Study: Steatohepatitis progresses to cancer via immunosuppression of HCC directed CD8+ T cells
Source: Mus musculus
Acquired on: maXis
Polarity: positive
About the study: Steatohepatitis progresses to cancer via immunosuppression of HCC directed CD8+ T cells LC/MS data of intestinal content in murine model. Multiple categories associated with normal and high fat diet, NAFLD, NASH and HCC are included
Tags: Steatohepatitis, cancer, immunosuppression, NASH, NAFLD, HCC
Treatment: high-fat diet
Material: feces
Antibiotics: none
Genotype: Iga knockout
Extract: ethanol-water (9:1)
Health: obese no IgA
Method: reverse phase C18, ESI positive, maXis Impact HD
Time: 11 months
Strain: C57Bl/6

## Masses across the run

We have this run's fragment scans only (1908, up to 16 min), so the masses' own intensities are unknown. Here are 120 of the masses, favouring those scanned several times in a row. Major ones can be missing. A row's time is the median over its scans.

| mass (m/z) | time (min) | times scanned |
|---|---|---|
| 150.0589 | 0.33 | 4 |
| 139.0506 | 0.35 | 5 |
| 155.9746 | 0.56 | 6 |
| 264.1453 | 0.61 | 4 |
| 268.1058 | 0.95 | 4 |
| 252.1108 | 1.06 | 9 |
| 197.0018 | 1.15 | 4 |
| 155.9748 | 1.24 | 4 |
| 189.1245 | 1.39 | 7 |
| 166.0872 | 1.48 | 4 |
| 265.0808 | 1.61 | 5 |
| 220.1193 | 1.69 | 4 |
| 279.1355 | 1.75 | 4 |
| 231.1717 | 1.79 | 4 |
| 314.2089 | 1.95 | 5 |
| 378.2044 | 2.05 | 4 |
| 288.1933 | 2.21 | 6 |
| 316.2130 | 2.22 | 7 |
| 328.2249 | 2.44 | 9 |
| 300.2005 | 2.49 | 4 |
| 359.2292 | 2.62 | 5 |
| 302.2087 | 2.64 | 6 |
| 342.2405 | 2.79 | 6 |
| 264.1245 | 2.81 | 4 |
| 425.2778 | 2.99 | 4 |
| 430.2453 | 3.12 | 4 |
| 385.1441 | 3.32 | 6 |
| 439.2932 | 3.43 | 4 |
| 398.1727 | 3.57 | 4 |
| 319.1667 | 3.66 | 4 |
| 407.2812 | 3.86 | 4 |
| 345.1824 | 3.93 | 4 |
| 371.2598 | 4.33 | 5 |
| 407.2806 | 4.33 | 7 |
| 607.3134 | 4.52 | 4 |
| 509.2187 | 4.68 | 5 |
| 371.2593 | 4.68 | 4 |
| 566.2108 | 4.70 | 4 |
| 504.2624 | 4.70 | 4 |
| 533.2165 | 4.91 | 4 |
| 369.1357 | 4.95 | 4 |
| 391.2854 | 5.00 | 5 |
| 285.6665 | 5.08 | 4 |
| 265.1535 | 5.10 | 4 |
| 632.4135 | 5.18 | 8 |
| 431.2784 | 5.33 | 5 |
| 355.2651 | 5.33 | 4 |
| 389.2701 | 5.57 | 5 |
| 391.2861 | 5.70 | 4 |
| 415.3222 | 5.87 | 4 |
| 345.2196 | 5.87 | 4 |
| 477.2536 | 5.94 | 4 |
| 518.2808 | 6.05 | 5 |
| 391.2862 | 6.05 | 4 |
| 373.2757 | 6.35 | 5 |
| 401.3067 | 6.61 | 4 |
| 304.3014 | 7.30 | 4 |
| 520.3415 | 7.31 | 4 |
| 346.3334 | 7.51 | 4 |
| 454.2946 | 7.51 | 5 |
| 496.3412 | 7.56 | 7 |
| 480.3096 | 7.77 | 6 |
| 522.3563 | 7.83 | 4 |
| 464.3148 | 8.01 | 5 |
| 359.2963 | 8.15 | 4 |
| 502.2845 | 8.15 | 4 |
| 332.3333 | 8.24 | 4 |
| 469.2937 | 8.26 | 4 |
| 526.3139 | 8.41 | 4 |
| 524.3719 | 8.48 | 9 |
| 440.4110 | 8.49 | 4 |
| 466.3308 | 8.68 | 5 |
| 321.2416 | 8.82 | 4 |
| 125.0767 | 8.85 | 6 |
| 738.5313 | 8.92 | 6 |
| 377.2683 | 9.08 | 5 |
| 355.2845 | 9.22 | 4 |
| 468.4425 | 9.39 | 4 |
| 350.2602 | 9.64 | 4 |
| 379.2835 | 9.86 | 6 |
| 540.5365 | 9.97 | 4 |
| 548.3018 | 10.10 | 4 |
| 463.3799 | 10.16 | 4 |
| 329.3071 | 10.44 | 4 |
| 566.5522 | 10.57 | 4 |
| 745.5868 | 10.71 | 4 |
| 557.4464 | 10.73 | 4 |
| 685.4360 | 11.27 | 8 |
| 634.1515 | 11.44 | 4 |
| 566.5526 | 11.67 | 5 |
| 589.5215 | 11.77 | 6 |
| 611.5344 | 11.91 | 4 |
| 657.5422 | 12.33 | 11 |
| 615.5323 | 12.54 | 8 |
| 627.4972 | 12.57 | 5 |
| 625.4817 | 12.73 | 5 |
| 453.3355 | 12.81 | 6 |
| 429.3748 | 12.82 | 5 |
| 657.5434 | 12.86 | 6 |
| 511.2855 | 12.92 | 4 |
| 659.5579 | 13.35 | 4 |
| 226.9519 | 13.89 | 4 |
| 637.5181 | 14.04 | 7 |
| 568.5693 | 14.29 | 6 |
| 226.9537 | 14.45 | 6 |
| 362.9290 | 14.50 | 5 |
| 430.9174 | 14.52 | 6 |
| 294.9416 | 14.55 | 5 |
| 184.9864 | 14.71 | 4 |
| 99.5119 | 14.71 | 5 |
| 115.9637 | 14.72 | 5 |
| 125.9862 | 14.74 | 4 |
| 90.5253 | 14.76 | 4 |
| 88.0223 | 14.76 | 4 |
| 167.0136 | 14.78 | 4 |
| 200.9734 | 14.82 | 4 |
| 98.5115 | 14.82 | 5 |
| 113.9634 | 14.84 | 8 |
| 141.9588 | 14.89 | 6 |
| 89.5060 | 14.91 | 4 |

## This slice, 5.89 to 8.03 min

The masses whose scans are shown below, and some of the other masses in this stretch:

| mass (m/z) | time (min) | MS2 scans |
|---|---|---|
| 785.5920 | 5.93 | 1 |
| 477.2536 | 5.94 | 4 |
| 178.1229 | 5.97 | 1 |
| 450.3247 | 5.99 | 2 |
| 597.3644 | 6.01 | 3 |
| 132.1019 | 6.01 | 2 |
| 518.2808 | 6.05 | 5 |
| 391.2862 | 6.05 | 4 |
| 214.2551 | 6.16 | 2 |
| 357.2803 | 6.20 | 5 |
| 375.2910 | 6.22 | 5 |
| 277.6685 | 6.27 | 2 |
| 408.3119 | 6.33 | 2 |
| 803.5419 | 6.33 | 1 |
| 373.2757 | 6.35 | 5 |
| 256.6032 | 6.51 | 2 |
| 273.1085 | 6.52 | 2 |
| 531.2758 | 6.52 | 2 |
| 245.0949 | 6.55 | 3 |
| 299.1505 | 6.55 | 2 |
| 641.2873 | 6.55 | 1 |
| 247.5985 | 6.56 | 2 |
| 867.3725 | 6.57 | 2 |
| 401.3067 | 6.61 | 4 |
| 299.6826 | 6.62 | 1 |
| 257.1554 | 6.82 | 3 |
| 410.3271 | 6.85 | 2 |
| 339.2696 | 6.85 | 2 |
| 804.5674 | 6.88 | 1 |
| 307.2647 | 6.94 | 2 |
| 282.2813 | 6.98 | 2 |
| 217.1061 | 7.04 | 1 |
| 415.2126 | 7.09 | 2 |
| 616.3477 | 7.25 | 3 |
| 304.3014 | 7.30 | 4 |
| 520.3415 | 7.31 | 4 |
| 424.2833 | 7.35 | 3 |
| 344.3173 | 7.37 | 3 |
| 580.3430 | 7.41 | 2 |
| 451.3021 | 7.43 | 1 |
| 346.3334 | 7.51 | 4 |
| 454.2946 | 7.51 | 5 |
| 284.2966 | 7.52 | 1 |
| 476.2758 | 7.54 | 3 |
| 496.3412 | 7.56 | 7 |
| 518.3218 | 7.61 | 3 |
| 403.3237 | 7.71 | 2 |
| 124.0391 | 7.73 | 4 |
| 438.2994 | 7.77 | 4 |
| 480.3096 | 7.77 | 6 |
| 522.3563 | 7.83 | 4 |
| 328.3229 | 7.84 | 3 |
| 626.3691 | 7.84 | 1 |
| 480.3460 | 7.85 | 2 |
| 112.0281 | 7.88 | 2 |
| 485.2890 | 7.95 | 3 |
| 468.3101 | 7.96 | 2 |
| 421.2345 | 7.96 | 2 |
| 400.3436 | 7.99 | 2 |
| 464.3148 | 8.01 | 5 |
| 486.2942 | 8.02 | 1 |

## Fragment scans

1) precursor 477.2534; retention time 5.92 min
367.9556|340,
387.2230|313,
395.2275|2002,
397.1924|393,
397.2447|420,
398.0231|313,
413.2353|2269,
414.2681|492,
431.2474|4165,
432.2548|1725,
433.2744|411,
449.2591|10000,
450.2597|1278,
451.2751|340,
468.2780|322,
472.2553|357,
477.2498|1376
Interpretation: Mass differences fit CO to 449.2591, CH2O2 to 431.2474, CH2O2 + H2O to 413.2353. No confident formula. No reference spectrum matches.

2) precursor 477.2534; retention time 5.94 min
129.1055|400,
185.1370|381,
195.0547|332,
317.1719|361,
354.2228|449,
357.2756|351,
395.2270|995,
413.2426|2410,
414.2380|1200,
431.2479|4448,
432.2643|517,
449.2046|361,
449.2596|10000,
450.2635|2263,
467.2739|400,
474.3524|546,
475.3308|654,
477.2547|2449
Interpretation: Mass differences fit CO to 449.2596, CH2O2 to 431.2479. No confident formula. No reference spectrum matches.

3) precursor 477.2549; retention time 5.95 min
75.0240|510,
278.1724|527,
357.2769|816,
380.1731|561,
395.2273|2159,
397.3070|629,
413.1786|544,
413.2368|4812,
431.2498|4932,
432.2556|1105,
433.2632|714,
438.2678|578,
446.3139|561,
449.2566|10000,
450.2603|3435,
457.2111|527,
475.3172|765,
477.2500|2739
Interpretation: Mass differences fit CO to 449.2566, CH2O2 to 431.2498, CH2O2 + H2O to 413.2368. No confident formula. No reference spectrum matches.

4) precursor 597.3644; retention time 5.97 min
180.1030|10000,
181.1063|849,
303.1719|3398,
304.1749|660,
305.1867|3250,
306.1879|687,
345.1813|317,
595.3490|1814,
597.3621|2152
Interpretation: [M+H]+ of C33H48N4O6; best candidate, uncertain: Stercobilinogen, CCC1C(=O)NC(Cc2[nH]c(Cc3[nH]c(CC4NC(=O)C(C)C4CC)c(C)c3CCC(=O)O)c(CCC(=O)O)c2C)C1C. Confidence 0.55. Likely class: Tetrapyrroles and derivatives.
Assigned peaks:
- m/z 180.1030 C10H14NO2+
- m/z 597.3621 precursor
Chance of each structure for C33H48N4O6 [M+H]+:
- 55% Stercobilinogen, CCC1C(=O)NC(Cc2[nH]c(Cc3[nH]c(CC4NC(=O)C(C)C4CC)c(C)c3CCC(=O)O)c(CCC(=O)O)c2C)C1C
- 45% not listed

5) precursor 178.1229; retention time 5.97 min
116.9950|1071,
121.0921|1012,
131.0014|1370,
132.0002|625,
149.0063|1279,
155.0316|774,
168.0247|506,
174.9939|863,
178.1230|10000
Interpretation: Best ion formula, uncertain: C11H16NO+. This scan alone may not settle the call.

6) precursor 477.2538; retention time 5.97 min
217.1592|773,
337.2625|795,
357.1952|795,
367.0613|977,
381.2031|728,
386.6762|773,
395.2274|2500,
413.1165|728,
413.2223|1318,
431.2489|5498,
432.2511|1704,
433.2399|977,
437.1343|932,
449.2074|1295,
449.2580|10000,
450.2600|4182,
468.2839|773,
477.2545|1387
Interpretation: Mass differences fit CO to 449.2580, CH2O2 to 431.2489. No confident formula. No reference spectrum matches.

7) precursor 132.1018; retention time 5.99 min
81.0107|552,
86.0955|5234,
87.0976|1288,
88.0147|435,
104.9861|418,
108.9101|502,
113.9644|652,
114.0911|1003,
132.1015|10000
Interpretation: [M+H]+ of C6H13NO2; a weak lead is Leucine, CC(C)CC(N)C(=O)O or something close to it. Confidence 0.59. Likely class: Carboxylic acids and derivatives.
Assigned peaks:
- m/z 86.0955 C5H12N+
- m/z 114.0911 C6H12NO+
- m/z 132.1015 precursor

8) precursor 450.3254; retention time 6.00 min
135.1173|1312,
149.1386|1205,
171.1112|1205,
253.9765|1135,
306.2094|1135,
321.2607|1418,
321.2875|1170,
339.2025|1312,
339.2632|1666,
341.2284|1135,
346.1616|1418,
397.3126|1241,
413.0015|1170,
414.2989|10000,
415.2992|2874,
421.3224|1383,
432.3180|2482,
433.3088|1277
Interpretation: Best ion formula, uncertain: C26H44NO5+.

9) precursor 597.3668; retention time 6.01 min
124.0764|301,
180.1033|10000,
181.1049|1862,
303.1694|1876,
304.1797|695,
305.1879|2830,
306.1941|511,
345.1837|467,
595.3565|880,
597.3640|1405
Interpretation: [M+H]+ of C33H48N4O6; best candidate, uncertain: Stercobilinogen, CCC1C(=O)NC(Cc2[nH]c(Cc3[nH]c(CC4NC(=O)C(C)C4CC)c(C)c3CCC(=O)O)c(CCC(=O)O)c2C)C1C. Confidence 0.53. Likely class: Tetrapyrroles and derivatives.
Assigned peaks:
- m/z 180.1033 C10H14NO2+
- m/z 304.1797 C20H22N3+
Chance of each structure for C33H48N4O6 [M+H]+:
- 53% Stercobilinogen, CCC1C(=O)NC(Cc2[nH]c(Cc3[nH]c(CC4NC(=O)C(C)C4CC)c(C)c3CCC(=O)O)c(CCC(=O)O)c2C)C1C
- 47% not listed

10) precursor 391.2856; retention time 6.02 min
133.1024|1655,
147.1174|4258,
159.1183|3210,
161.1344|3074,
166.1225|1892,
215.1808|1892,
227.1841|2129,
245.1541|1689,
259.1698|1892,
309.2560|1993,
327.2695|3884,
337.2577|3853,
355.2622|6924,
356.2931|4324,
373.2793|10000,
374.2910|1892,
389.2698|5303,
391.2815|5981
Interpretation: Ion formula C24H39O4+; adduct and structure open.

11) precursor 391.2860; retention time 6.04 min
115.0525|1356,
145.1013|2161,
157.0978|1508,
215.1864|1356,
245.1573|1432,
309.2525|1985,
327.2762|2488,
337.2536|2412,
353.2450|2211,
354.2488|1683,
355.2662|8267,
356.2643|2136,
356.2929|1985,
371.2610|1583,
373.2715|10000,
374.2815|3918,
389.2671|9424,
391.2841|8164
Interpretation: Ion formula C24H39O4+; adduct and structure open.

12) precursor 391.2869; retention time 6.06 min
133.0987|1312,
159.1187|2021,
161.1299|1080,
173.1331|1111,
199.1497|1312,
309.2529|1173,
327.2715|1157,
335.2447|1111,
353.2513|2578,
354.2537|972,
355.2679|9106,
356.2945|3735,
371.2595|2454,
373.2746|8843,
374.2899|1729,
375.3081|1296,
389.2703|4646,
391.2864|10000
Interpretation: Ion formula C24H39O4+; adduct and structure open. This scan alone may not settle the call.

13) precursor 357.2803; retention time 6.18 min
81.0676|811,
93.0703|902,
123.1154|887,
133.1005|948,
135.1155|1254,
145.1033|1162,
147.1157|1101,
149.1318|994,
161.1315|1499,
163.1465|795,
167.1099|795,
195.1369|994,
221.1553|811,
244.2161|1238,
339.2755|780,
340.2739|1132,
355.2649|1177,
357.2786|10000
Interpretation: Best ion formula, uncertain: C24H37O2+. Confidence 0.79.
Assigned peaks:
- m/z 93.0703 C7H9+
- m/z 123.1154 C9H15+
- m/z 133.1005 C10H13+
- m/z 135.1155 C10H15+
- m/z 147.1157 C11H15+
- m/z 149.1318 C11H17+
- m/z 161.1315 C12H17+
- m/z 163.1465 C12H19+
- m/z 195.1369 C12H19O2+
- m/z 221.1553 C14H21O2+
- m/z 357.2786 precursor

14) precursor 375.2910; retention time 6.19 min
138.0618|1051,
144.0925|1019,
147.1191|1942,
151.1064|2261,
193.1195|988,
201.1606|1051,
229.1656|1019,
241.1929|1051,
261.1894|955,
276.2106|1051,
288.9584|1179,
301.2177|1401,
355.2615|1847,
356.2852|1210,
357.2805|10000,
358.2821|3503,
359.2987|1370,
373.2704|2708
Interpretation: Best ion formula, uncertain: C24H39O3+.

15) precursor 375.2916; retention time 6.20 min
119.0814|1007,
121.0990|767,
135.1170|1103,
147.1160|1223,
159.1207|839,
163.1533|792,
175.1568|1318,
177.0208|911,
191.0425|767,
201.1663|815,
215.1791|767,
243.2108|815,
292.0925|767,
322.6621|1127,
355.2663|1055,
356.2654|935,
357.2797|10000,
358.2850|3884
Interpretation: Best ion formula, uncertain: C24H39O3+. Confidence 0.86.
Assigned peaks:
- m/z 135.1170 C10H15+
- m/z 147.1160 C11H15+
- m/z 215.1791 C16H23+
- m/z 243.2108 C18H27+
- m/z 357.2797 C24H37O2+

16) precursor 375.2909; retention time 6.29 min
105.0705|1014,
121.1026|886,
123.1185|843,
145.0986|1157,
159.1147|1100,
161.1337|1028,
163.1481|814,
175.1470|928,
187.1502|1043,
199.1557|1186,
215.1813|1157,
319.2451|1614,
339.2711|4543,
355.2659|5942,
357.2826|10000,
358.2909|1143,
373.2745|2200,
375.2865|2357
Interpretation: Best ion formula, uncertain: C24H39O3+. Confidence 0.90. Likely class: Steroids and steroid derivatives.
Assigned peaks:
- m/z 105.0705 C8H9+
- m/z 121.1026 C9H13+
- m/z 123.1185 C9H15+
- m/z 161.1337 C12H17+
- m/z 163.1481 C12H19+
- m/z 175.1470 C13H19+
- m/z 215.1813 C16H23+
- m/z 339.2711 C24H35O+
- m/z 357.2826 C24H37O2+
- m/z 375.2865 precursor

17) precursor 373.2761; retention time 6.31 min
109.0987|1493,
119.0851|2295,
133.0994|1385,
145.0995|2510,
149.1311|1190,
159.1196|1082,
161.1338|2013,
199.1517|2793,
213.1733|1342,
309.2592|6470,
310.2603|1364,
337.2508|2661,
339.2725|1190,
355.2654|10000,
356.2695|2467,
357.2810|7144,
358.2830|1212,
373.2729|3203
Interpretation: Best ion formula, uncertain: C24H37O3+. May be an in-source fragment. Confidence 0.82.
Assigned peaks:
- m/z 119.0851 C9H11+
- m/z 133.0994 C10H13+
- m/z 145.0995 C11H13+
- m/z 149.1311 C11H17+
- m/z 161.1338 C12H17+
- m/z 309.2592 C23H33+
- m/z 337.2508 C24H33O+
- m/z 355.2654 C24H35O2+
- m/z 373.2729 precursor

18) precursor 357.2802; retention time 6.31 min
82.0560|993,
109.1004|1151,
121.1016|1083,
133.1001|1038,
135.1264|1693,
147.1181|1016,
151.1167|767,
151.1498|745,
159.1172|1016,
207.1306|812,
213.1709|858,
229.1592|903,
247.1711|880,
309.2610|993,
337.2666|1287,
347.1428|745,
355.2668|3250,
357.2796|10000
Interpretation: Ion formula C24H37O2+; adduct and structure open. This scan alone may not settle the call.

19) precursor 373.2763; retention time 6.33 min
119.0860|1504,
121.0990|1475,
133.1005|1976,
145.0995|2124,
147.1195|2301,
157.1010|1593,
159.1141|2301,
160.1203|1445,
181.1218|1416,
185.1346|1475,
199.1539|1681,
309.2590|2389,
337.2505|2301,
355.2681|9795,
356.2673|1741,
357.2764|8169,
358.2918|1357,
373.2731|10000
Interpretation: Best ion formula, uncertain: C24H37O3+. May be an in-source fragment.

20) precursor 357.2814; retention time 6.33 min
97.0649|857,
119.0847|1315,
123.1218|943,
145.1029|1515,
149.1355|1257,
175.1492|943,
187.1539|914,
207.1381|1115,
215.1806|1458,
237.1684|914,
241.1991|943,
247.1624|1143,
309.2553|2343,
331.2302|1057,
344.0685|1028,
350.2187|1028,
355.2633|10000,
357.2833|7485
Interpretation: Formula candidates: C24H37O2+ 0.18. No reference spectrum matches.

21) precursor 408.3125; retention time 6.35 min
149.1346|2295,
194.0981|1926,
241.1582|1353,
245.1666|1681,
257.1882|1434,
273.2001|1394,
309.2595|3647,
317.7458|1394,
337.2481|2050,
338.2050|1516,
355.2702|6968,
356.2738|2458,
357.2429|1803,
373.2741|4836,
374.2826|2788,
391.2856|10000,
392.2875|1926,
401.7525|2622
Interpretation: Best ion formula, uncertain: C24H42NO4+. Confidence 0.86. Likely class: Steroids and steroid derivatives.
Assigned peaks:
- m/z 194.0981 C14H12N+
- m/z 309.2595 C23H33+
- m/z 373.2741 C24H37O3+
- m/z 391.2856 C24H39O4+

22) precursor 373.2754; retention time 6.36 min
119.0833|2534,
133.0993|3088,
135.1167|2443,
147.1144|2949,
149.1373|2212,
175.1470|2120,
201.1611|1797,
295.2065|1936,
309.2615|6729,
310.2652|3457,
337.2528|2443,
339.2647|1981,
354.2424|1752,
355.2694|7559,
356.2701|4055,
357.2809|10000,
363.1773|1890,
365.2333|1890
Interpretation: Best ion formula, uncertain: C24H37O3+. May be an in-source fragment.

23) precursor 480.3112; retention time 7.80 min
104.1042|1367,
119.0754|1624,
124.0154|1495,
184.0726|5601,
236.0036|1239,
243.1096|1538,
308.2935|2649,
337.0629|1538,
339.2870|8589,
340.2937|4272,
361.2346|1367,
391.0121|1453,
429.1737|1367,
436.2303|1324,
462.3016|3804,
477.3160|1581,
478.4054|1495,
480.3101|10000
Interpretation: Best ion formula, uncertain: C23H47NO7P+. Confidence 0.58. Likely class: Glycerophospholipids.
Assigned peaks:
- m/z 124.0154 C2H7NO3P+
- m/z 184.0726 C5H15NO4P+
- m/z 308.2935 C20H38NO+
- m/z 339.2870 C21H39O3+
- m/z 361.2346 C22H33O4+
- m/z 462.3016 C23H45NO6P+
- m/z 480.3101 precursor

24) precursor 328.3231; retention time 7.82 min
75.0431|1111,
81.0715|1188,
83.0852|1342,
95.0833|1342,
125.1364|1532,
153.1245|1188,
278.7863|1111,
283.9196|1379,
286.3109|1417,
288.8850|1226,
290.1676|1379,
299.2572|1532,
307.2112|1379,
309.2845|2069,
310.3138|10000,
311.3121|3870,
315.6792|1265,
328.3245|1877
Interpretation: Best ion formula, uncertain: C20H42NO2+. Much of the strong signal is not assigned to this ion.

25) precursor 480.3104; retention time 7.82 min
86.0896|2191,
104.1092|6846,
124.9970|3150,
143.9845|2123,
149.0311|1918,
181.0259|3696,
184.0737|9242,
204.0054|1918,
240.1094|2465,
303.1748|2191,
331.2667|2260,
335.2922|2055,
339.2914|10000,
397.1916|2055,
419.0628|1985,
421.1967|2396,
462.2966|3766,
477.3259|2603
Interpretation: Ion formula C23H47NO7P+; adduct and structure open. Confidence 0.97. Likely class: Glycerophospholipids. This scan alone may not settle the call.
Assigned peaks:
- m/z 143.9845 C4H3NO3P+
- m/z 181.0259 C5H10O5P+
- m/z 204.0054 C6H7NO5P+
- m/z 303.1748 C15H28O4P+
- m/z 331.2667 C22H35O2+
- m/z 335.2922 C22H39O2+
- m/z 339.2914 C21H39O3+
- m/z 462.2966 C23H45NO6P+

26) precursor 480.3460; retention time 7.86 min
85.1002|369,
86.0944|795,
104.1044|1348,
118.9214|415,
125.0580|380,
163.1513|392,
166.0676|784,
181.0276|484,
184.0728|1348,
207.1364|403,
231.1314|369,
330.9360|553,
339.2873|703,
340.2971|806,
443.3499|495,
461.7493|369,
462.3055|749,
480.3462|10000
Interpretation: Ion formula C24H51NO6P+; adduct and structure open. This scan alone may not settle the call.

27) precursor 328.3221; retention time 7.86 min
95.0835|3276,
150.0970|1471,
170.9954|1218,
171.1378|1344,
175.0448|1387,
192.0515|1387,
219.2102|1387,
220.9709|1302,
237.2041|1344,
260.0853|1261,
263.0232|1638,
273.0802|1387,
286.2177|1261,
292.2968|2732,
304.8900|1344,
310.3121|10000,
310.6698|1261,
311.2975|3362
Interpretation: Ion formula C20H42NO2+; adduct and structure open. Much of the strong signal is not assigned to this ion.

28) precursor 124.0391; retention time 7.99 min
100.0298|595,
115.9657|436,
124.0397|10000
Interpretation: Best ion formula, uncertain: C6H6NO2+. This scan alone may not settle the call.

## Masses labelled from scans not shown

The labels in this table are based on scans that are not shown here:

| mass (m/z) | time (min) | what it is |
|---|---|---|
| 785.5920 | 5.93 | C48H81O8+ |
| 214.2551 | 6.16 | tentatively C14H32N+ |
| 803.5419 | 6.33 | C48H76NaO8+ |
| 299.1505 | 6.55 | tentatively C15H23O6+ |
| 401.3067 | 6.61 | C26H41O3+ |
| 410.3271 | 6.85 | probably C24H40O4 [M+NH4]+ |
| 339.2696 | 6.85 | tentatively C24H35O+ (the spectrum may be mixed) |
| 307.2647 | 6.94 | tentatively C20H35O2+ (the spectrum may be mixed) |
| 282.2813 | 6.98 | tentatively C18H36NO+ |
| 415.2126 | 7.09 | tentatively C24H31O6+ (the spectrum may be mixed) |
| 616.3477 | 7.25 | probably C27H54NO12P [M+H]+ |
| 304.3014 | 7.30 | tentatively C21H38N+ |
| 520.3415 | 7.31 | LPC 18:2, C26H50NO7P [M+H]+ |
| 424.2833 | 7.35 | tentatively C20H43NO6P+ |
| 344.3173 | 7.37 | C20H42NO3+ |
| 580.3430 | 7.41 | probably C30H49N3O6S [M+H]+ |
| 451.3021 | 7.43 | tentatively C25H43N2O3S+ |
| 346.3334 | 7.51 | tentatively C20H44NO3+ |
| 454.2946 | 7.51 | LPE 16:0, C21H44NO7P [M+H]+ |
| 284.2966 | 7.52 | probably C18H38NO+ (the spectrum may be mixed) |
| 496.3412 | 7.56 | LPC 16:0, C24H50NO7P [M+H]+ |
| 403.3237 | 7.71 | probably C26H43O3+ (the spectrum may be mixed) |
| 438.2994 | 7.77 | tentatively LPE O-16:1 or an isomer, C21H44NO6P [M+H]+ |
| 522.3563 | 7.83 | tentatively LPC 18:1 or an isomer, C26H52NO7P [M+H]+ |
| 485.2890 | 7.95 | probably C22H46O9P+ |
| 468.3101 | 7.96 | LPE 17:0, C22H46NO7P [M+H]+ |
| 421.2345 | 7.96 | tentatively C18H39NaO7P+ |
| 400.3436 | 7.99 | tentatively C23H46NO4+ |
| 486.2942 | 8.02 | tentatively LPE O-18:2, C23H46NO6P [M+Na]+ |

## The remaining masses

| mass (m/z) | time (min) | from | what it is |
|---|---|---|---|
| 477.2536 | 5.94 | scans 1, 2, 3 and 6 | unassigned |
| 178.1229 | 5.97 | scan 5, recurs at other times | tentatively C11H16NO+ (perhaps background, or a peak's tail) |
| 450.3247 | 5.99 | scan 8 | tentatively C26H44NO5+ |
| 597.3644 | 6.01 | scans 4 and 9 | tentatively Stercobilinogen, C33H48N4O6 [M+H]+ |
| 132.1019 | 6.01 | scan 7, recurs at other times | tentatively Leucine or an isomer, C6H13NO2 [M+H]+ (perhaps background, or a peak's tail) |
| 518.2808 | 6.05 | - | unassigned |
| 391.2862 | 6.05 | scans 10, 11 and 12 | probably C24H39O4+ |
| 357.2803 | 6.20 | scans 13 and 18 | tentatively C24H37O2+ |
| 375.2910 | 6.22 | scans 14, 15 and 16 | tentatively C24H39O3+ |
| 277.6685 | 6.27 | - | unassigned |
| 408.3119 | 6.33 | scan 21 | tentatively C24H42NO4+ |
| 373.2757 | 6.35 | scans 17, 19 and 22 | tentatively C24H37O3+ |
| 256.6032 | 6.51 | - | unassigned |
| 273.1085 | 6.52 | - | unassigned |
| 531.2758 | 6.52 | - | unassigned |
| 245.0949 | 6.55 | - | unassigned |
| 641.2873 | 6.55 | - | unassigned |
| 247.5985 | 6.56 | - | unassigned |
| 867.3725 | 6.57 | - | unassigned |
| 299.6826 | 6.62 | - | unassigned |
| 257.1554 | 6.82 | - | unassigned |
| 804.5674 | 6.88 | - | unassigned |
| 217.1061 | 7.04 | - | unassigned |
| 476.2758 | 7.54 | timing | probably [M+Na]+ of the molecule that gives 454.2946 (LPE 16:0) |
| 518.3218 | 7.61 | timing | probably [M+Na]+ of the molecule that gives 496.3412 (LPC 16:0) |
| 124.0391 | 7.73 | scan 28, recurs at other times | tentatively C6H6NO2+ (perhaps background, or a peak's tail) |
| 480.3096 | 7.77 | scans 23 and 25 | tentatively C23H47NO7P+ |
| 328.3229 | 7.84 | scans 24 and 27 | tentatively C20H42NO2+ (the spectrum may be mixed) |
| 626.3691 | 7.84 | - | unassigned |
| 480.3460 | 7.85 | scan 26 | probably C24H51NO6P+ |
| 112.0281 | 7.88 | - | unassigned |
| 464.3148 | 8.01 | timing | probably [M+H]+ of the molecule that gives 486.2942 (tentatively LPE O-18:2) |

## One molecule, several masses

- At 7.51 min, 2 masses probably come from one molecule, LPE 16:0 (C21H44NO7P): 454.2946 [M+H]+ and 476.2758 [M+Na]+.
- At 7.56 min, 2 masses probably come from one molecule, LPC 16:0 (C24H50NO7P): 496.3412 [M+H]+ and 518.3218 [M+Na]+.
- At 8.02 min, 2 masses probably come from one molecule, tentatively LPE O-18:2 (C23H46NO6P): 486.2942 [M+Na]+ and 464.3148 [M+H]+.